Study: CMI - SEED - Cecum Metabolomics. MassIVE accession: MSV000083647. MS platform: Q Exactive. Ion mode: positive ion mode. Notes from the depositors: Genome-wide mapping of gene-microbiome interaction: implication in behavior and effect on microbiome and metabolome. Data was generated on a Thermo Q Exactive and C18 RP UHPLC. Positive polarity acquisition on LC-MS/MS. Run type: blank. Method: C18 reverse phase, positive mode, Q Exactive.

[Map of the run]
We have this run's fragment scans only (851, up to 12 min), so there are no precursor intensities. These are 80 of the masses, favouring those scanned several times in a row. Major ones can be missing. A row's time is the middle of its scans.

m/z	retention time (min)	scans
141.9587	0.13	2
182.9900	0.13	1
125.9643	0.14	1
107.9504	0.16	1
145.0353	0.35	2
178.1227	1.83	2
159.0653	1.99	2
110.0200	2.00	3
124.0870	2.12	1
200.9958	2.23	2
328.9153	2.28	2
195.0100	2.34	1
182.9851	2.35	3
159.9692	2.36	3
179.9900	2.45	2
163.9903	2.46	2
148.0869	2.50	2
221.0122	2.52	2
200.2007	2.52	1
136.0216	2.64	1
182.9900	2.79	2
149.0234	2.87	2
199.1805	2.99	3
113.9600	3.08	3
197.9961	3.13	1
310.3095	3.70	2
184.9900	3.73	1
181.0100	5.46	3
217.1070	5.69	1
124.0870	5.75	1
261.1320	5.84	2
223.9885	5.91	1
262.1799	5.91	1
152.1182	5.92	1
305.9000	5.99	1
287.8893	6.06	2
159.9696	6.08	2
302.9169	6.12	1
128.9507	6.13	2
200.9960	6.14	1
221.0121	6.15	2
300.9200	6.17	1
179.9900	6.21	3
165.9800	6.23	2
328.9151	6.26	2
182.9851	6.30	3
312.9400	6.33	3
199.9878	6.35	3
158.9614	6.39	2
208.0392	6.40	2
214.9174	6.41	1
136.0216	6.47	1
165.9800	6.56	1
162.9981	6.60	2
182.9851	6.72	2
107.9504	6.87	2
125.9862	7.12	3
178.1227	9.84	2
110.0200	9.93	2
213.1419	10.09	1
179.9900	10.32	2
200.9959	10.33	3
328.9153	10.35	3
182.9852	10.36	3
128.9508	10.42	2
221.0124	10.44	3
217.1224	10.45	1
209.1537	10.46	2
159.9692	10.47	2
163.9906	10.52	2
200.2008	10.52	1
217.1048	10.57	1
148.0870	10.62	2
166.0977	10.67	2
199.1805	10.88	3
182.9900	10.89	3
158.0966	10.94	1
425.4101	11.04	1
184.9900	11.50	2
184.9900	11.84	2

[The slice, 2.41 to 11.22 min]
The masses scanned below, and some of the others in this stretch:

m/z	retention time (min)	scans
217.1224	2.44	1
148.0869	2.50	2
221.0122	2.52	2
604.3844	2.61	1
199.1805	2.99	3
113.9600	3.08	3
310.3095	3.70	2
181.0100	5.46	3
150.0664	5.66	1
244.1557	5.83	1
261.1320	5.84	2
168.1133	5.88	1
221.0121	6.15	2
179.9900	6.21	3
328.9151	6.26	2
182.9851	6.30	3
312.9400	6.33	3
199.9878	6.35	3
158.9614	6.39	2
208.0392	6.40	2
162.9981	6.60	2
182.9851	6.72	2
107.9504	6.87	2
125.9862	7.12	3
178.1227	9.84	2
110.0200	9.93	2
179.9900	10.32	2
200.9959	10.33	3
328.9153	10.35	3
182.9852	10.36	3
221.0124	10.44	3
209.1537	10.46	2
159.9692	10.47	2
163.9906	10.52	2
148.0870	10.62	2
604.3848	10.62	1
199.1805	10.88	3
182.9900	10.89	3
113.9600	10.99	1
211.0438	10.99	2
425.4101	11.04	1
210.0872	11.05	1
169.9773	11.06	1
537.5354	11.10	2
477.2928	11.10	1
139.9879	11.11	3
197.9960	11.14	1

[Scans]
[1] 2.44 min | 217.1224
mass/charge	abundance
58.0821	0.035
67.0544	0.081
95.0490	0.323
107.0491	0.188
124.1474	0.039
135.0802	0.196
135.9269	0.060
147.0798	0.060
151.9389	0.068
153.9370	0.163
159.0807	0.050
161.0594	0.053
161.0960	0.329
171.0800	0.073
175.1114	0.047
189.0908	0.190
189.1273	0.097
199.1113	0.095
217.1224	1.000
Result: Ion formula C14H17O2+; adduct and structure open.
Fragment ions:
- 67.0544: C5H7+
- 95.0490: C6H7O+
- 107.0491: C7H7O+
- 135.0802: C9H11O+ (C5H6O lost)
- 147.0798: C10H11O+ (C4H6O lost)
- 159.0807: C11H11O+ (C3H6O lost)
- 161.0594: C10H9O2+ (C4H8 lost)
- 161.0960: C11H13O+ (C3H4O lost)
- 171.0800: C12H11O+ (C2H6O lost)
- 175.1114: C12H15O+ (C2H2O lost)
- 189.0908: C12H13O2+ (C2H4 lost)
- 189.1273: C13H17O+ (CO lost)
- 199.1113: C14H15O+ (H2O lost)
- 217.1224: C14H17O2+ (precursor)

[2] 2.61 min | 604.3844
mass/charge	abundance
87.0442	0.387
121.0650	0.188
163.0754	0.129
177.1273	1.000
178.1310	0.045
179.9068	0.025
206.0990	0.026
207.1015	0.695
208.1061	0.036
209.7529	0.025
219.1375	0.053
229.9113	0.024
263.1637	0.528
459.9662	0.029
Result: [M+NH4]+ of C34H50O8: Cc1cc(CCC(=O)OCCOCCOCCOC(=O)CCc2cc(C)c(O)c(C(C)(C)C)c2)cc(C(C)(C)C)c1O, or an isomer much like it. Likely class: Benzene and substituted derivatives.
Fragment ions:
- 87.0442: C4H7O2+
- 121.0650: C8H9O+
- 163.0754: C10H11O2+
- 177.1273: C12H17O+
- 207.1015: C12H15O3+
- 219.1375: C14H19O2+
- 263.1637: C16H23O3+
Structure candidates for C34H50O8 [M+NH4]+, most likely first:
- Cc1cc(CCC(=O)OCCOCCOCCOC(=O)CCc2cc(C)c(O)c(C(C)(C)C)c2)cc(C(C)(C)C)c1O, p=43%
- none of these, p=57%

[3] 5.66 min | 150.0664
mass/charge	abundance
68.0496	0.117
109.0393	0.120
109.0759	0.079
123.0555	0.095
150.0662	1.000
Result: Ion formula C7H8N3O+; adduct and structure open.
Fragment ions:
- 68.0496: C4H6N+ (C3H2N2O lost)
- 109.0393: C5H5N2O+ (C2H3N lost)
- 123.0555: C6H7N2O+ (HCN lost)
- 150.0662: C7H8N3O+ (precursor)

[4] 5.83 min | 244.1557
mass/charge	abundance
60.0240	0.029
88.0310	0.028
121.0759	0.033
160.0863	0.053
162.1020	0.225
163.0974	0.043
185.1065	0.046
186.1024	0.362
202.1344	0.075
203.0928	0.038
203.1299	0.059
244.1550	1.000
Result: Ion C13H18N5+, likely [M+H]+ of C13H17N5; structure open.
Fragment ions:
- 121.0759: C7H9N2+
- 160.0863: C9H10N3+ (C4H8N2 lost)
- 162.1020: C9H12N3+ (C4H6N2 lost)
- 163.0974: C8H11N4+ (C5H7N lost)
- 185.1065: C12H13N2+ (CH5N3 lost)
- 186.1024: C11H12N3+ (C2H6N2 lost)
- 202.1344: C12H16N3+ (CH2N2 lost)
- 203.1299: C11H15N4+ (C2H3N lost)
- 244.1550: C13H18N5+ (precursor)

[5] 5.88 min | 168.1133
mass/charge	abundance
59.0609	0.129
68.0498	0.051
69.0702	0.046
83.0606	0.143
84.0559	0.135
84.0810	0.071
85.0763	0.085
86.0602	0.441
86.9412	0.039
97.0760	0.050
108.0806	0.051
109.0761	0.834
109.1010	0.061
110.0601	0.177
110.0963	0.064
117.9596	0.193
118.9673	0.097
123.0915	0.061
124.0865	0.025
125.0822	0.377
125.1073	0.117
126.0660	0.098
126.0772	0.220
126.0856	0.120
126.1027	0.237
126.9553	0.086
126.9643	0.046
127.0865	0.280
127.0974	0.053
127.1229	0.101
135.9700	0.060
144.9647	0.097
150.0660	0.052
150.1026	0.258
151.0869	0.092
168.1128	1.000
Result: Ion formula C8H14N3O+; adduct and structure open.
Fragment ions:
- 59.0609: C2H7N2+
- 68.0498: C4H6N+
- 69.0702: C5H9+ (C3H5N3O lost)
- 83.0606: C4H7N2+ (C4H7NO lost)
- 84.0559: C3H6N3+ (C5H8O lost)
- 84.0810: C5H10N+ (C3H4N2O lost)
- 85.0763: C4H9N2+ (C4H5NO lost)
- 86.0602: C4H8NO+ (C4H6N2 lost)
- 97.0760: C5H9N2+ (C3H5NO lost)
- 108.0806: C7H10N+ (CH4N2O lost)
- 109.0761: C6H9N2+ (C2H5NO lost)
- 110.0601: C6H8NO+ (C2H6N2 lost)
- 110.0963: C7H12N+ (CH2N2O lost)
- 123.0915: C7H11N2+ (CH3NO lost)
- 125.1073: C7H13N2+ (HNCO lost)
- 126.0660: C5H8N3O+ (C3H6 lost)
- 126.1027: C6H12N3+ (C2H2O lost)
- 127.0865: C6H11N2O+ (C2H3N lost)
- 150.1026: C8H12N3+ (H2O lost)
- 151.0869: C8H11N2O+ (NH3 lost)
- 168.1128: C8H14N3O+ (precursor)

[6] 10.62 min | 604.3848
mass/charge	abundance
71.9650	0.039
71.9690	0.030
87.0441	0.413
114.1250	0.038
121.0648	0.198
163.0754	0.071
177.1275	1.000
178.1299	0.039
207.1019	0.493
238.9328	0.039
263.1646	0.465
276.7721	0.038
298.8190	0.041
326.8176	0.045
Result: [M+NH4]+ of C34H50O8: Cc1cc(CCC(=O)OCCOCCOCCOC(=O)CCc2cc(C)c(O)c(C(C)(C)C)c2)cc(C(C)(C)C)c1O, or an isomer much like it.
Fragment ions:
- 87.0441: C4H7O2+
- 121.0648: C8H9O+
- 163.0754: C10H11O2+
- 177.1275: C12H17O+
- 207.1019: C12H15O3+
- 263.1646: C16H23O3+
Structure candidates for C34H50O8 [M+NH4]+, most likely first:
- Cc1cc(CCC(=O)OCCOCCOCCOC(=O)CCc2cc(C)c(O)c(C(C)(C)C)c2)cc(C(C)(C)C)c1O, p=48%
- none of these, p=52%

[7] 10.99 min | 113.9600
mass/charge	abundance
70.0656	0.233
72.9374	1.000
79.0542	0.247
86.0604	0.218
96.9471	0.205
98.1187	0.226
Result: Likely inorganic or metal-containing ion. This scan alone may not settle the call.

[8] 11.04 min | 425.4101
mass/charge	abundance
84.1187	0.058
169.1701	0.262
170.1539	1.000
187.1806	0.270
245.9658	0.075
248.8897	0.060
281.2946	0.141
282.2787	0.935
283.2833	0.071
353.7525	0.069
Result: Ion C26H53N2O2+, likely [M+H]+ of C26H52N2O2; structure open.
Fragment ions:
- 169.1701: C10H21N2+
- 170.1539: C10H20NO+
- 187.1806: C10H23N2O+
- 281.2946: C18H37N2+
- 282.2787: C18H36NO+
Structure candidates for C26H52N2O2 [M+H]+, most likely first:
- CCCCCCCCCCCCCCCC(=O)NCCNC(=O)CCCCCCC (in silico), p=20%
- none of these, p=80%

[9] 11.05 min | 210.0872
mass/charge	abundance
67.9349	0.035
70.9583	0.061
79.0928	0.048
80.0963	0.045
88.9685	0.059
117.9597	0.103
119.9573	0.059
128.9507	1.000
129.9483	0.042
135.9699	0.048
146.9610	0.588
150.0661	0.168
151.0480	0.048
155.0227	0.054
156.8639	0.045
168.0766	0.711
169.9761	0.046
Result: Ion C9H12N3O3+, likely [M+H]+ of C9H11N3O3; structure open. Much of the strong signal is not assigned to this ion.

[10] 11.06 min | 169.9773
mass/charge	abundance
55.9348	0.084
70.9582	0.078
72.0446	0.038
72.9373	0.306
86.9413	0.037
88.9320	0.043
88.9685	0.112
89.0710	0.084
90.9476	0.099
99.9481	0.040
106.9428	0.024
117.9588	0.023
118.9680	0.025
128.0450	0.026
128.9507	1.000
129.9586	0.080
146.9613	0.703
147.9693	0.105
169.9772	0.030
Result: Likely inorganic or metal-containing ion.

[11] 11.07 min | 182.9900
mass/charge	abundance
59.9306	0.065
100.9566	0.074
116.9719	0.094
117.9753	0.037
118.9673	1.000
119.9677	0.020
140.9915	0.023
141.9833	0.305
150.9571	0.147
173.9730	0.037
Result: Likely inorganic or metal-containing ion.

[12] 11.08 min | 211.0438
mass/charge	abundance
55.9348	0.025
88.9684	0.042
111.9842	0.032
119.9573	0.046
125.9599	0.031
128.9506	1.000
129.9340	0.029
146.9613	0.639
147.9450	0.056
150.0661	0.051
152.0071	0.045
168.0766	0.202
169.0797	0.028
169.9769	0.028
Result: Likely inorganic or metal-containing ion.

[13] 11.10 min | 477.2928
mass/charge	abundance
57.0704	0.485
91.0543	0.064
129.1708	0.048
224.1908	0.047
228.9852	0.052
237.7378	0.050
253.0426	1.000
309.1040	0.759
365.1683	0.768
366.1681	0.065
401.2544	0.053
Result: Tentative composition C28H43FO3P+.
Fragment ions:
- 57.0704: C4H9+
- 91.0543: C7H7+
- 253.0426: C12H11FO3P+
- 309.1040: C16H19FO3P+
- 365.1683: C20H27FO3P+
Structure candidates for C28H42FO3P [M+H]+, most likely first:
- CC(C)(C)c1ccc(OP(=O)(F)Oc2ccc(C(C)(C)C)cc2C(C)(C)C)c(C(C)(C)C)c1, p=31%
- none of these, p=69%

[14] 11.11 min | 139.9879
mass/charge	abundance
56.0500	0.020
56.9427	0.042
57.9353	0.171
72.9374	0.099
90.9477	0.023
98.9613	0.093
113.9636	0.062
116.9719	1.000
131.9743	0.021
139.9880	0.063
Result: Likely inorganic or metal-containing ion.

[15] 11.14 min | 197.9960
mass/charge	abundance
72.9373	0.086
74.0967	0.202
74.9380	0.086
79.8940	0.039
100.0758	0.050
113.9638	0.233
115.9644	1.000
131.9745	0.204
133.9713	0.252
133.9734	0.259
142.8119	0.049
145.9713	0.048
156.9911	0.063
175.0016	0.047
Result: Likely inorganic or metal-containing ion.

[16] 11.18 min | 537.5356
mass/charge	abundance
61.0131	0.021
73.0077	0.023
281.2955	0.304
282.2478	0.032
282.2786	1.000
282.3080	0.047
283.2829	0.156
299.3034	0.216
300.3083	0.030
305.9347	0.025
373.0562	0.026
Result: Tentatively N-[2-(hexadecanoylamino)ethyl]hexadecanamide, CCCCCCCCCCCCCCCC(=O)NCCNC(=O)CCCCCCCCCCCCCCC or a related isomer (C34H68N2O2, [M+H]+). Likely class: Fatty Acyls. This scan alone may not settle the call.
Fragment ions:
- 281.2955: C18H37N2+
- 282.2786: C18H36NO+

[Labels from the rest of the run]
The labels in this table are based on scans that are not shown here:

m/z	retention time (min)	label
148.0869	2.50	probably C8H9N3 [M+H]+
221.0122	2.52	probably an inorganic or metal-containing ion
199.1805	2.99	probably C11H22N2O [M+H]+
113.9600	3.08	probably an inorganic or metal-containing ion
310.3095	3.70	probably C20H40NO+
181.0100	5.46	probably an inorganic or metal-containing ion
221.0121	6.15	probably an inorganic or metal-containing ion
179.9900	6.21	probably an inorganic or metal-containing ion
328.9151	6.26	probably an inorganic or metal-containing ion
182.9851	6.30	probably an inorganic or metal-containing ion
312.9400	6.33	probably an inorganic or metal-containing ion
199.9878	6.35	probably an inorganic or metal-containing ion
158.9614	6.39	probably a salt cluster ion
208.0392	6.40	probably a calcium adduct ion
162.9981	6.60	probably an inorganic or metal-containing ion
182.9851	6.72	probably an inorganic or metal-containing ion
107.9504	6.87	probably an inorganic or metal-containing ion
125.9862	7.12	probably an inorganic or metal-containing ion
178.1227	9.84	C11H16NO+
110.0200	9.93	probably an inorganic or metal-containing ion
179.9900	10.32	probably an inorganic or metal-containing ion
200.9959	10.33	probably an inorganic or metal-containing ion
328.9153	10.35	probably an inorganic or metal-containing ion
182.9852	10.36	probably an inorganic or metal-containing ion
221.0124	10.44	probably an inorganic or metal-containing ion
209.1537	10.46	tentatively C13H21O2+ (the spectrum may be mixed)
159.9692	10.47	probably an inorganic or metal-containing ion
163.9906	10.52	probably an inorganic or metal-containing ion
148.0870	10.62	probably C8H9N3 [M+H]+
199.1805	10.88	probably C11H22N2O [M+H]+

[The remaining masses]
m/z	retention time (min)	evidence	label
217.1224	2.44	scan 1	C14H17O2+
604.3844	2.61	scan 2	Cc1cc(CCC(=O)OCCOCCOCCOC(=O)CCc2cc(C)c(O)c(C(C)(C)C)c2)cc(C(C)(C)C)c1O or an isomer, C34H50O8 [M+NH4]+, usually a lab contaminant
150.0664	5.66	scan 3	C7H8N3O+
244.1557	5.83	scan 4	probably C13H17N5 [M+H]+
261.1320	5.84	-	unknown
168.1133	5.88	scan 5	C8H14N3O+
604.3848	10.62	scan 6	Cc1cc(CCC(=O)OCCOCCOCCOC(=O)CCc2cc(C)c(O)c(C(C)(C)C)c2)cc(C(C)(C)C)c1O or an isomer, C34H50O8 [M+NH4]+, usually a lab contaminant
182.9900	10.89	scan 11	probably an inorganic or metal-containing ion
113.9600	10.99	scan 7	probably an inorganic or metal-containing ion
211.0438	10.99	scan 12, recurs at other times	probably an inorganic or metal-containing ion (perhaps background, or a peak's tail)
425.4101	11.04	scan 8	probably C26H52N2O2 [M+H]+
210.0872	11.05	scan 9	probably C9H11N3O3 [M+H]+ (the spectrum may be mixed)
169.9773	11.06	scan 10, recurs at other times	probably an inorganic or metal-containing ion (perhaps background, or a peak's tail)
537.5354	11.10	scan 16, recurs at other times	tentatively N-[2-(hexadecanoylamino)ethyl]hexadecanamide or an isomer, C34H68N2O2 [M+H]+, usually a lab contaminant (perhaps background, or a peak's tail)
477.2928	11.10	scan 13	tentatively C28H43FO3P+
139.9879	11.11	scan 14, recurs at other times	probably an inorganic or metal-containing ion (perhaps background, or a peak's tail)
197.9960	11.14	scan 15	probably an inorganic or metal-containing ion